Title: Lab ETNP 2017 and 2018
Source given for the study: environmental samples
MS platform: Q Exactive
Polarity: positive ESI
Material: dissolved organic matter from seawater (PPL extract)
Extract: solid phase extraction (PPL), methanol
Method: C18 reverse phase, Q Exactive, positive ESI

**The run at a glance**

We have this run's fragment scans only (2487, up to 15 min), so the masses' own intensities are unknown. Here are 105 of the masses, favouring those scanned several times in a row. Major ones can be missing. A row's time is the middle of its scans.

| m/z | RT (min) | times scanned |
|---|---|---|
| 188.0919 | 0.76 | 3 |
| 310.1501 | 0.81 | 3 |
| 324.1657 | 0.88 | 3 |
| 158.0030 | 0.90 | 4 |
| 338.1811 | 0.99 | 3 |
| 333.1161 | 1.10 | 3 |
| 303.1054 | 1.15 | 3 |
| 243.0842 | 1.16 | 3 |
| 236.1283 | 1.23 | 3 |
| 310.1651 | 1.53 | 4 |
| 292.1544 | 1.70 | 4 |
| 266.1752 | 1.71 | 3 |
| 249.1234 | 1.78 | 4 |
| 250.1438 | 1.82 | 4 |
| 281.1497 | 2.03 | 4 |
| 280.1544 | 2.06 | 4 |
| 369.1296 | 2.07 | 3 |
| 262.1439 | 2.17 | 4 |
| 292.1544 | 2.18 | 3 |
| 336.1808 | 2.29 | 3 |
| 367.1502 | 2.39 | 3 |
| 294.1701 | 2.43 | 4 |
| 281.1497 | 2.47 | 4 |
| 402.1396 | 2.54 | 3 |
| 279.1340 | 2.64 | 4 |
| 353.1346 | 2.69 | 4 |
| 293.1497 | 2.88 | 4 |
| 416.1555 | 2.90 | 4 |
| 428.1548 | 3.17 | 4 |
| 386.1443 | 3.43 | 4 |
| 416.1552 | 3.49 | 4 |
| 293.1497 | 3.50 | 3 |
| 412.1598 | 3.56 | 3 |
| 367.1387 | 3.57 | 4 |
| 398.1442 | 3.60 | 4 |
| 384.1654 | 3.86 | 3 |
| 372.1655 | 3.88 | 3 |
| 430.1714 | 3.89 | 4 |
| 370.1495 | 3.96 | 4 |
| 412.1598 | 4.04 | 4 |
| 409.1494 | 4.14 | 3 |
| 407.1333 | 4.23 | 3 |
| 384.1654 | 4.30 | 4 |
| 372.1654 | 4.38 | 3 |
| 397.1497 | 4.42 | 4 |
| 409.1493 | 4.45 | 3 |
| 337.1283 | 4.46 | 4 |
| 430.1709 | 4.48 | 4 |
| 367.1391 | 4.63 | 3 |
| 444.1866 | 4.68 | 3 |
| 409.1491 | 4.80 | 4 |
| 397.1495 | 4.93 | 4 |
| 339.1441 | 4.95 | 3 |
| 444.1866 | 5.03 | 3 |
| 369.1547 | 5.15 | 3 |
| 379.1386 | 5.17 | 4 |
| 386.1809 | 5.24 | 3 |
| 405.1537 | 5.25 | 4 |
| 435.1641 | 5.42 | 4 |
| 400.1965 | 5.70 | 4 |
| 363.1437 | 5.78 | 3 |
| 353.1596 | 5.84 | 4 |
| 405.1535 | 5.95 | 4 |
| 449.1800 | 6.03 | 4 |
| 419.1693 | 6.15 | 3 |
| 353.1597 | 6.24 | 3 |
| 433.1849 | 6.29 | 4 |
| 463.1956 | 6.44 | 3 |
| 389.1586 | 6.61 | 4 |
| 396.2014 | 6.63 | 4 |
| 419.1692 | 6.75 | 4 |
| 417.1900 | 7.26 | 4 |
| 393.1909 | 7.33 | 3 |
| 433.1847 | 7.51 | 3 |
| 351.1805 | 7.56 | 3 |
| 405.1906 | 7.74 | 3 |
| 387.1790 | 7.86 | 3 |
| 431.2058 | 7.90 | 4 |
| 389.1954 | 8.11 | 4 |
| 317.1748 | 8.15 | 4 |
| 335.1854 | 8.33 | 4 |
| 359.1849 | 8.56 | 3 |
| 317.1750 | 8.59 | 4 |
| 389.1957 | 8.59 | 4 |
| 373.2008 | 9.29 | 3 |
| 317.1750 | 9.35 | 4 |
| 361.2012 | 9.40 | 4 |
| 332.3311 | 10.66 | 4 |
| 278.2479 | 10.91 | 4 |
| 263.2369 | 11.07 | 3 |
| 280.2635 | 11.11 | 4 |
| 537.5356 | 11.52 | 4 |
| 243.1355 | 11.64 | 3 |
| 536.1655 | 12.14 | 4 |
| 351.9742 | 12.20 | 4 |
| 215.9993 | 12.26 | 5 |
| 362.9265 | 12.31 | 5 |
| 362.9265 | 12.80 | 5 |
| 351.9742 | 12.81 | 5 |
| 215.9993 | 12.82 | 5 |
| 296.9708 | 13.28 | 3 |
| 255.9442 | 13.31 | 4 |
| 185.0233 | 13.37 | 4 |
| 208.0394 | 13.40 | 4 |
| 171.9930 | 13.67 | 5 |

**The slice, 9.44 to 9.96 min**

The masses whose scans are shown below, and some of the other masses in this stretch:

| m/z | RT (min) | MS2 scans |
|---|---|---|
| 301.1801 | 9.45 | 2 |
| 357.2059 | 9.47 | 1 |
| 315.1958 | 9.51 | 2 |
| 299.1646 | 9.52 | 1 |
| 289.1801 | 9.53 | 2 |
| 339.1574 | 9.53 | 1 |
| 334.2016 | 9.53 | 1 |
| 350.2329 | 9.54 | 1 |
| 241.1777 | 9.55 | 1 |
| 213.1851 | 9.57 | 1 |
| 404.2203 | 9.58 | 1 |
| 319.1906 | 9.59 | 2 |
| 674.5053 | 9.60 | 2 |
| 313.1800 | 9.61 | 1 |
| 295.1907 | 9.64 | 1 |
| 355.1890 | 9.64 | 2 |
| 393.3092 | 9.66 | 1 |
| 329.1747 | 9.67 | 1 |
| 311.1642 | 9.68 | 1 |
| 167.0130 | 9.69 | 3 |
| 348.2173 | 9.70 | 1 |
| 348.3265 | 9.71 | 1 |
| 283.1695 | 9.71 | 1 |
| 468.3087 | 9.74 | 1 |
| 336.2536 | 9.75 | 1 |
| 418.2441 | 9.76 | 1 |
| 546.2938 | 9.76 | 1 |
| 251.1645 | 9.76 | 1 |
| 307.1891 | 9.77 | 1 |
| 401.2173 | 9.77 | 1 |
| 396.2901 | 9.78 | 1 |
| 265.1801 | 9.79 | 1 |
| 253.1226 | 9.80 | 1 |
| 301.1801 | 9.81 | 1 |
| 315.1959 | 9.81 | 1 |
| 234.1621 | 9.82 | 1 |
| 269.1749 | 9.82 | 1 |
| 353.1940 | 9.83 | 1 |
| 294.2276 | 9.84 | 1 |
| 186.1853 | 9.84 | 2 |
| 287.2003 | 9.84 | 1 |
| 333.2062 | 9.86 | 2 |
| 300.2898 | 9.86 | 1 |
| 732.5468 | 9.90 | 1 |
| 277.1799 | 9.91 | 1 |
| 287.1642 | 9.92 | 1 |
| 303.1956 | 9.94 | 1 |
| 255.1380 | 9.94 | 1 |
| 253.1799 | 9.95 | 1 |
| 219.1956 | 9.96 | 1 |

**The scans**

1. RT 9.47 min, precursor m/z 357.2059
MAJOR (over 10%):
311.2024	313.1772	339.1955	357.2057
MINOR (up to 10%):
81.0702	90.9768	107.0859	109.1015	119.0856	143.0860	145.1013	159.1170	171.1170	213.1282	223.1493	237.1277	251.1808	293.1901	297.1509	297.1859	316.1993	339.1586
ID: The ion is C22H29O4+.
Fragment ions: 81.0702 C6H9+; 107.0859 C8H11+; 109.1015 C8H13+; 119.0856 C9H11+; 143.0860 C11H11+; 145.1013 C11H13+; 159.1170 C12H15+; 171.1170 C13H15+; 213.1282 C15H17O+; 223.1493 C17H19+; 237.1277 C17H17O+; 293.1901 C21H25O+ (CH2O2 + H2O lost); 297.1859 C20H25O2+ (C2H4O2 lost); 339.1955 C22H27O3+ (H2O lost); 357.2057 C22H29O4+ precursor

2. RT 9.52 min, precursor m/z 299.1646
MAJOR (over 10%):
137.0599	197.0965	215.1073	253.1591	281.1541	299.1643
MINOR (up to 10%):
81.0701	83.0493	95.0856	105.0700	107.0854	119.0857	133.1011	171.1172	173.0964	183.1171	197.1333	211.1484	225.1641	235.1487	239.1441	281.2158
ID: The ion is C19H23O3+.
Fragment ions: 81.0701 C6H9+; 83.0493 C5H7O+; 95.0856 C7H11+; 105.0700 C8H9+; 107.0854 C8H11+; 119.0857 C9H11+; 133.1011 C10H13+; 137.0599 C8H9O2+; 171.1172 C13H15+; 173.0964 C12H13O+; 183.1171 C14H15+; 197.0965 C14H13O+; 197.1333 C15H17+; 211.1484 C16H19+ (C3H4O3 lost); 215.1073 C14H15O2+ (C5H8O lost); 225.1641 C17H21+ (C2H2O3 lost); 235.1487 C18H19+ (CH2O2 + H2O lost); 239.1441 C17H19O+ (C2H4O2 lost); 253.1591 C18H21O+ (CH2O2 lost); 281.1541 C19H21O2+ (H2O lost); 299.1643 C19H23O3+ precursor

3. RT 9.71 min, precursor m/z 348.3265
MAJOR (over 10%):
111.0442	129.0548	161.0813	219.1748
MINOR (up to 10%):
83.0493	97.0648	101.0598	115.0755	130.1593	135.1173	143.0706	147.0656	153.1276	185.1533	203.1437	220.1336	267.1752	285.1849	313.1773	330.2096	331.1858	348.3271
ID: The ion is C23H42NO+.
Fragment ions: 130.1593 C8H20N+; 135.1173 C10H15+; 153.1276 C10H17O+; 219.1748 C15H23O+; 348.3271 C23H42NO+ precursor

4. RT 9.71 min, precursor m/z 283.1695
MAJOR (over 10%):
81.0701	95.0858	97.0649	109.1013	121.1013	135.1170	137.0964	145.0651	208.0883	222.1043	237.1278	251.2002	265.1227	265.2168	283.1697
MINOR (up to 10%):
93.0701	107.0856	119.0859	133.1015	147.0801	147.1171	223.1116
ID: The ion is C19H23O2+.
Fragment ions: 81.0701 C6H9+; 93.0701 C7H9+; 95.0858 C7H11+; 97.0649 C6H9O+; 107.0856 C8H11+; 109.1013 C8H13+; 119.0859 C9H11+; 121.1013 C9H13+; 133.1015 C10H13+; 135.1170 C10H15+; 137.0964 C9H13O+; 145.0651 C10H9O+; 147.0801 C10H11O+; 147.1171 C11H15+; 208.0883 C15H12O+•; 222.1043 C16H14O+•; 223.1116 C16H15O+ (C3H8O lost); 237.1278 C17H17O+ (C2H6O lost); 283.1697 C19H23O2+ precursor

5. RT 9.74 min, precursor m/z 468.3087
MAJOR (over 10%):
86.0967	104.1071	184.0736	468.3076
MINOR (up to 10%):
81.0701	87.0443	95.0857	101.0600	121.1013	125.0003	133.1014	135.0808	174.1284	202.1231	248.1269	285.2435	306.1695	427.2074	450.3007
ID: Lipid: LPC 14:0 (C22H46NO7P, [M+H]+).
Fragment ions: 86.0967 C5H12N+; 87.0443 C4H7O2+; 101.0600 C5H9O2+; 104.1071 C5H14NO+; 125.0003 C2H6O4P+; 184.0736 C5H15NO4P+; 202.1231 C13H16NO+; 285.2435 C17H33O3+; 468.3076 C22H47NO7P+ precursor

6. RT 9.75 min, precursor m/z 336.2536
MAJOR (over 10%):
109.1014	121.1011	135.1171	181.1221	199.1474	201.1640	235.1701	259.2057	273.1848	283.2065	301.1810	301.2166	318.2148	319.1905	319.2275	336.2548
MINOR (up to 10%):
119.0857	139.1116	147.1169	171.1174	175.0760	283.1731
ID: Likely formula C20H30O3 ([M+NH4]+, ion C20H34NO3+).
Fragment ions: 109.1014 C8H13+; 119.0857 C9H11+; 121.1011 C9H13+; 135.1171 C10H15+; 139.1116 C9H15O+; 147.1169 C11H15+; 171.1174 C13H15+; 175.0760 C11H11O2+; 181.1221 C11H17O2+; 201.1640 C15H21+; 235.1701 C15H23O2+; 259.2057 C18H27O+ (C2H7NO2 lost); 273.1848 C18H25O2+; 283.2065 C20H27O+ (2 H2O + NH3 lost); 301.2166 C20H29O2+ (H2O + NH3 lost); 319.2275 C20H31O3+ (NH3 lost); 336.2548 C20H34NO3+ precursor

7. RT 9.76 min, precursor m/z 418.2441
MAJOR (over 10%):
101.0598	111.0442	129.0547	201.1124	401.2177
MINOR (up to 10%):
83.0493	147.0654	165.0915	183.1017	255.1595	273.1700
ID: The ion is C20H36NO8+.
Fragment ions: 83.0493 C5H7O+; 101.0598 C5H9O2+; 111.0442 C6H7O2+; 129.0547 C6H9O3+; 147.0654 C6H11O4+; 183.1017 C10H15O3+; 201.1124 C10H17O4+; 255.1595 C14H23O4+; 273.1700 C14H25O5+; 401.2177 C20H33O8+ (NH3 lost)

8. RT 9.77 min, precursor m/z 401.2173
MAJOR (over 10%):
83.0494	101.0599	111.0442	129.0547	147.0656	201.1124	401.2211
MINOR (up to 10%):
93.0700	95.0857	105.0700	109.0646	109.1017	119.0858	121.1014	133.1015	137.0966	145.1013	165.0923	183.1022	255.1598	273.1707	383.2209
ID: The ion at 201.1124 would be the monomer if this is a proton-bound dimer. Tentative formulas, best first: C20H33O8+, score 0.89. The first would be C20H32O8 as [M+H]+. Under C20H33O8+: assigned ions: 273.1707 C14H25O5+, 255.1598 C14H23O4+, 201.1124 C10H17O4+, 183.1022 C10H15O3+, 147.0656 C6H11O4+, 137.0966 C9H13O+, 133.1015 C10H13+, 129.0547 C6H9O3+, 121.1014 C9H13+, 119.0858 C9H11+, 111.0442 C6H7O2+, 109.1017 C8H13+, 105.0700 C8H9+, 101.0599 C5H9O2+, 93.0700 C7H9+, 83.0494 C5H7O+.

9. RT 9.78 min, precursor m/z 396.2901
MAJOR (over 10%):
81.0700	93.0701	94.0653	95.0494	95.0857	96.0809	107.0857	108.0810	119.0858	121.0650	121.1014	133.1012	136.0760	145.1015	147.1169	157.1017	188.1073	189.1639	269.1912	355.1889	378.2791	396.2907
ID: The ion is C26H38NO2+.
Fragment ions: 81.0700 C6H9+; 93.0701 C7H9+; 94.0653 C6H8N+; 95.0494 C6H7O+; 95.0857 C7H11+; 96.0809 C6H10N+; 107.0857 C8H11+; 108.0810 C7H10N+; 119.0858 C9H11+; 121.0650 C8H9O+; 121.1014 C9H13+; 133.1012 C10H13+; 136.0760 C8H10NO+; 145.1015 C11H13+; 147.1169 C11H15+; 157.1017 C12H13+; 188.1073 C12H14NO+; 189.1639 C14H21+; 269.1912 C19H25O+; 378.2791 C26H36NO+ (H2O lost); 396.2907 C26H38NO2+ precursor

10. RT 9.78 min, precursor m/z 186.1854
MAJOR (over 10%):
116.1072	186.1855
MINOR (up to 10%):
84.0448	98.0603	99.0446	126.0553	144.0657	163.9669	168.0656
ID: Likely formula C11H23NO ([M+H]+, ion C11H24NO+).
Candidates for C11H23NO [M+H]+, with the chance of each: N-[(2S)-2-methylbutyl]hexanamide, CCCCCC(=O)NCC(C)CC, p=0.20; N-pentylhexanamide, CCCCCNC(=O)CCCCC, p=0.08; CCC(C)CNC(=O)C(C)C(C)C (in silico), p=0.07; 3-methyl-N-(2-methylbutyl)pentanamide, CCC(C)CNC(=O)CC(C)CC, p=0.05; something else, p=0.60
Fragment ions: 116.1072 C6H14NO+ (C5H10 lost); 186.1855 C11H24NO+ precursor

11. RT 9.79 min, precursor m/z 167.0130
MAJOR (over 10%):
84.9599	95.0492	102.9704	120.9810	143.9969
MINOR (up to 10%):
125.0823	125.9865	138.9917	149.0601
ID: Reads as inorganic or metal-containing ion.

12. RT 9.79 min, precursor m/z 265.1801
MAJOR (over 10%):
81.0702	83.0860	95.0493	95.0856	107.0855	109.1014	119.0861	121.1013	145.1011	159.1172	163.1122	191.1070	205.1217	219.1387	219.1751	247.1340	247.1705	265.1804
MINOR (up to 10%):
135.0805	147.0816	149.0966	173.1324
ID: The ion is C16H25O3+.
Fragment ions: 81.0702 C6H9+; 83.0860 C6H11+; 95.0493 C6H7O+; 95.0856 C7H11+; 107.0855 C8H11+; 109.1014 C8H13+; 119.0861 C9H11+; 121.1013 C9H13+; 135.0805 C9H11O+; 145.1011 C11H13+; 147.0816 C10H11O+; 149.0966 C10H13O+; 159.1172 C12H15+; 163.1122 C11H15O+; 173.1324 C13H17+ (C3H8O3 lost); 191.1070 C12H15O2+ (C4H10O lost); 205.1217 C13H17O2+ (C3H8O lost); 219.1387 C14H19O2+ (C2H6O lost); 219.1751 C15H23O+ (CH2O2 lost); 247.1705 C16H23O2+ (H2O lost); 265.1804 C16H25O3+ precursor

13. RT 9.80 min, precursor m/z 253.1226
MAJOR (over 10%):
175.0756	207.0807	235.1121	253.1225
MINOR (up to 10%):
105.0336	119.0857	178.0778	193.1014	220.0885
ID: Likely formula C17H16O2 ([M+H]+, ion C17H17O2+).
Fragment ions: 105.0336 C7H5O+; 175.0756 C11H11O2+ (C6H6 lost); 207.0807 C15H11O+ (C2H6O lost); 235.1121 C17H15O+ (H2O lost); 253.1225 C17H17O2+ precursor

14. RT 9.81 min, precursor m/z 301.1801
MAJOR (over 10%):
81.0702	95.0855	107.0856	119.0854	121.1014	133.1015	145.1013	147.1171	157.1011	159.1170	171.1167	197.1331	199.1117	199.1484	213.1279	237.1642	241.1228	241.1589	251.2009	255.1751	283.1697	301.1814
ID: The ion is C19H25O3+.
Fragment ions: 81.0702 C6H9+; 95.0855 C7H11+; 107.0856 C8H11+; 119.0854 C9H11+; 121.1014 C9H13+; 133.1015 C10H13+; 145.1013 C11H13+; 147.1171 C11H15+; 157.1011 C12H13+; 159.1170 C12H15+; 171.1167 C13H15+; 197.1331 C15H17+; 199.1117 C14H15O+; 199.1484 C15H19+; 213.1279 C15H17O+ (C4H8O2 lost); 237.1642 C18H21+ (CH2O2 + H2O lost); 241.1228 C16H17O2+ (C3H8O lost); 241.1589 C17H21O+ (C2H4O2 lost); 255.1751 C18H23O+ (CH2O2 lost); 283.1697 C19H23O2+ (H2O lost); 301.1814 C19H25O3+ precursor

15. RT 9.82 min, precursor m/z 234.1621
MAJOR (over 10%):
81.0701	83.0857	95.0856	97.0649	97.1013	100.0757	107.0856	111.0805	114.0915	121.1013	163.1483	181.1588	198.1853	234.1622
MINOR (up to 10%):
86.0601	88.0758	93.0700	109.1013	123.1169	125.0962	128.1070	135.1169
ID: Tentatively 12-chlorododecanamide, NC(=O)CCCCCCCCCCCCl or a related isomer (C12H24ClNO, [M+H]+).
Fragment ions: 81.0701 C6H9+; 83.0857 C6H11+; 86.0601 C4H8NO+; 88.0758 C4H10NO+; 93.0700 C7H9+; 95.0856 C7H11+; 97.0649 C6H9O+; 97.1013 C7H13+; 100.0757 C5H10NO+; 107.0856 C8H11+; 109.1013 C8H13+; 111.0805 C7H11O+; 114.0915 C6H12NO+; 121.1013 C9H13+; 123.1169 C9H15+; 125.0962 C8H13O+; 128.1070 C7H14NO+; 198.1853 C12H24NO+ (HCl lost); 234.1622 C12H25ClNO+ precursor

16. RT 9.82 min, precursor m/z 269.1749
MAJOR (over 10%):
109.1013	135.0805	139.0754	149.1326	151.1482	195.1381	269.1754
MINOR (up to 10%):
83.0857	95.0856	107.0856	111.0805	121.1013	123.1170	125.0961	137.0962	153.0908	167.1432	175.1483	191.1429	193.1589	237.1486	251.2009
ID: Likely formula C15H24O4 ([M+H]+, ion C15H25O4+).
Fragment ions: 95.0856 C7H11+; 107.0856 C8H11+; 109.1013 C8H13+; 111.0805 C7H11O+; 125.0961 C8H13O+; 135.0805 C9H11O+; 137.0962 C9H13O+; 139.0754 C8H11O2+; 149.1326 C11H17+; 151.1482 C11H19+; 167.1432 C11H19O+; 175.1483 C13H19+ (C2H6O4 lost); 191.1429 C13H19O+ (C2H6O3 lost); 193.1589 C13H21O+ (C2H4O3 lost); 195.1381 C12H19O2+ (C3H6O2 lost); 237.1486 C14H21O3+ (CH4O lost); 269.1754 C15H25O4+ precursor

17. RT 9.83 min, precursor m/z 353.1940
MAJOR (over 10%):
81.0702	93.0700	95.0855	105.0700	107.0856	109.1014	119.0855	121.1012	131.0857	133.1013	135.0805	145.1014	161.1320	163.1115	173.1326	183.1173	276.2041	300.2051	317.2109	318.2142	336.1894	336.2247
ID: Likely formula C17H30O6 ([M+Na]+, ion C17H30NaO6+). Another ion of the same compound would help confirm this.
Fragment ions: 81.0702 C6H9+; 93.0700 C7H9+; 95.0855 C7H11+; 105.0700 C8H9+; 107.0856 C8H11+; 109.1014 C8H13+; 119.0855 C9H11+; 121.1012 C9H13+; 131.0857 C10H11+; 133.1013 C10H13+; 135.0805 C9H11O+; 145.1014 C11H13+; 161.1320 C12H17+; 163.1115 C11H15O+; 173.1326 C13H17+; 183.1173 C14H15+

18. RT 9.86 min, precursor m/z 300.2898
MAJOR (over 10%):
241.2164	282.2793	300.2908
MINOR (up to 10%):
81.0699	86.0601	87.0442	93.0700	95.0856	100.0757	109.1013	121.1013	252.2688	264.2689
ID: Level 3: C18H37NO2 | [M+H]+ | SPB 18:1;O2 or isomer.
Fragment ions: 81.0699 C6H9+; 93.0700 C7H9+; 95.0856 C7H11+; 109.1013 C8H13+; 121.1013 C9H13+; 252.2688 C17H34N+ (CH4O2 lost); 264.2689 C18H34N+ (2 H2O lost); 282.2793 C18H36NO+ (H2O lost); 300.2908 C18H38NO2+ precursor

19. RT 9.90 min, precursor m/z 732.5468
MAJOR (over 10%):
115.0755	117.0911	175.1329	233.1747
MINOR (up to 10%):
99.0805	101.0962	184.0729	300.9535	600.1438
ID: [M+NH4]+ of C36H74O13, probably PPG (12), CC(O)COC(C)COC(C)COC(C)COC(C)COC(C)COC(C)COC(C)COC(C)COC(C)COC(C)COC(C)CO. Class: Organooxygen compounds.
Candidates for C36H74O13 [M+NH4]+, with the chance of each: PPG (12), CC(O)COC(C)COC(C)COC(C)COC(C)COC(C)COC(C)COC(C)COC(C)COC(C)COC(C)COC(C)CO, p=0.89; something else, p=0.11
Fragment ions: 99.0805 C6H11O+; 101.0962 C6H13O+; 115.0755 C6H11O2+; 117.0911 C6H13O2+; 175.1329 C9H19O3+; 233.1747 C12H25O4+

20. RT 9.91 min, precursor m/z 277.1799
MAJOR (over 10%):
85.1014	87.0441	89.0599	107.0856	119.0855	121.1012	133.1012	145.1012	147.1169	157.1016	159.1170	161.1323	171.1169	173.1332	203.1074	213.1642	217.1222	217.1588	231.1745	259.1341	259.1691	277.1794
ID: Likely formula C17H24O3 ([M+H]+, ion C17H25O3+).
Fragment ions: 85.1014 C6H13+; 87.0441 C4H7O2+; 107.0856 C8H11+; 119.0855 C9H11+; 121.1012 C9H13+; 133.1012 C10H13+; 145.1012 C11H13+; 147.1169 C11H15+; 157.1016 C12H13+; 159.1170 C12H15+; 161.1323 C12H17+; 171.1169 C13H15+; 173.1332 C13H17+; 203.1074 C13H15O2+ (C4H10O lost); 213.1642 C16H21+ (CH2O2 + H2O lost); 217.1222 C14H17O2+ (C3H8O lost); 217.1588 C15H21O+ (C2H4O2 lost); 231.1745 C16H23O+ (CH2O2 lost); 259.1691 C17H23O2+ (H2O lost); 277.1794 C17H25O3+ precursor

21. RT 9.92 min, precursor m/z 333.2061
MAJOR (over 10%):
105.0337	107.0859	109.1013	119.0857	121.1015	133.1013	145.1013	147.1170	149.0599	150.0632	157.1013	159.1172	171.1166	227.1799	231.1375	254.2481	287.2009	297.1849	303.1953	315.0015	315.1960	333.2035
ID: Mass differences fit H2O to 315.1960, CH2O to 303.1953, 2 H2O to 297.1849, CH2O2 to 287.2009. Low-mass fragments fit 171.1166 C13H15+, 159.1172 C12H15+, 157.1013 C12H13+, 147.1170 C11H15+, 145.1013 C11H13+, 133.1013 C10H13+, 121.1015 C9H13+, 119.0857 C9H11+, 109.1013 C8H13+, 107.0859 C8H11+.

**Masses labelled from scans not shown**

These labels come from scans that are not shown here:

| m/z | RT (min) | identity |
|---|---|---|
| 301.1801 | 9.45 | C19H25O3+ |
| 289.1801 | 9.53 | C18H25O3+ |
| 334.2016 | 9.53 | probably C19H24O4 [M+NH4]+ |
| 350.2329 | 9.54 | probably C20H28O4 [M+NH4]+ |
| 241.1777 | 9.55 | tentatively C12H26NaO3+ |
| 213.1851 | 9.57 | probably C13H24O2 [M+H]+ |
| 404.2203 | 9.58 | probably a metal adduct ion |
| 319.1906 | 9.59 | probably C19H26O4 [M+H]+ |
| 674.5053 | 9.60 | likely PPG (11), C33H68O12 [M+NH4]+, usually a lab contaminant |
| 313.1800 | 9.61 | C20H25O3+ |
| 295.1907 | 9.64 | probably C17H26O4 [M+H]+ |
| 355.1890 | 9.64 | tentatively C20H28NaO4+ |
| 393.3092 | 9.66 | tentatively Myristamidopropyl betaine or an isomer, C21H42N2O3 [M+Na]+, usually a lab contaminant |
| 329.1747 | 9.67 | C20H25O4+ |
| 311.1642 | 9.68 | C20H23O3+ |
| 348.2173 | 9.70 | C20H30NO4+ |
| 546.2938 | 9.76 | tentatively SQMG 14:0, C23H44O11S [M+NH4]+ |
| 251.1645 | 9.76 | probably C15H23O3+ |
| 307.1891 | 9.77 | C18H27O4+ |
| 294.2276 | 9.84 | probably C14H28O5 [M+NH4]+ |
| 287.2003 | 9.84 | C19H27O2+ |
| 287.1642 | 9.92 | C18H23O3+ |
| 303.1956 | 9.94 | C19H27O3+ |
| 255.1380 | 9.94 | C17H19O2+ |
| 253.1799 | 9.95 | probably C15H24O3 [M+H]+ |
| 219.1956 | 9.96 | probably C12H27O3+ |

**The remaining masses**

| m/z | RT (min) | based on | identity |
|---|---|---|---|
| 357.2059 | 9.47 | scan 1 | C22H29O4+ |
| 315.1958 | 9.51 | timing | probably [M+H-H2O]+ of the molecule that gives 350.2329 (C20H28O4) |
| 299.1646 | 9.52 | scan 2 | C19H23O3+ |
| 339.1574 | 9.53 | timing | probably [M+Na]+ of the molecule that gives 334.2016 (C19H24O4) |
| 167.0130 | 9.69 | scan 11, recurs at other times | probably an inorganic or metal-containing ion (perhaps background, or a peak's tail) |
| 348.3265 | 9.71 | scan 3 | C23H42NO+ |
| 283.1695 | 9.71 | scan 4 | C19H23O2+ |
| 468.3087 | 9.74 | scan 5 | LPC 14:0, C22H46NO7P [M+H]+ |
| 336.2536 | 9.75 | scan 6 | probably C20H30O3 [M+NH4]+ |
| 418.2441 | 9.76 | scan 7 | C20H36NO8+ |
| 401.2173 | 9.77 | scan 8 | unassigned |
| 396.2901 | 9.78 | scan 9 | C26H38NO2+ |
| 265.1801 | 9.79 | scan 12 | C16H25O3+ |
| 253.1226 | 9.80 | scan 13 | probably C17H16O2 [M+H]+ |
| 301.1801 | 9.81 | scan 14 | C19H25O3+ |
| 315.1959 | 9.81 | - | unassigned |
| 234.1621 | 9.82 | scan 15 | tentatively 12-chlorododecanamide or an isomer, C12H24ClNO [M+H]+ |
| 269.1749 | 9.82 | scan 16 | probably C15H24O4 [M+H]+ |
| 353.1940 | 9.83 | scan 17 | probably C17H30O6 [M+Na]+ |
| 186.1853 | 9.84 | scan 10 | probably C11H23NO [M+H]+ |
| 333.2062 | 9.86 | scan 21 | unassigned |
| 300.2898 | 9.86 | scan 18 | tentatively SPB 18:1;O2 or an isomer, C18H37NO2 [M+H]+ |
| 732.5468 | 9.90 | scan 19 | likely PPG (12), C36H74O13 [M+NH4]+, usually a lab contaminant |
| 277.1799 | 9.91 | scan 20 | probably C17H24O3 [M+H]+ |

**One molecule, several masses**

- At 9.53 min, 2 masses probably come from one molecule, C19H24O4: 334.2016 [M+NH4]+ and 339.1574 [M+Na]+.
- At 9.54 min, 2 masses probably come from one molecule, C20H28O4: 350.2329 [M+NH4]+ and 315.1958 [M+H-H2O]+.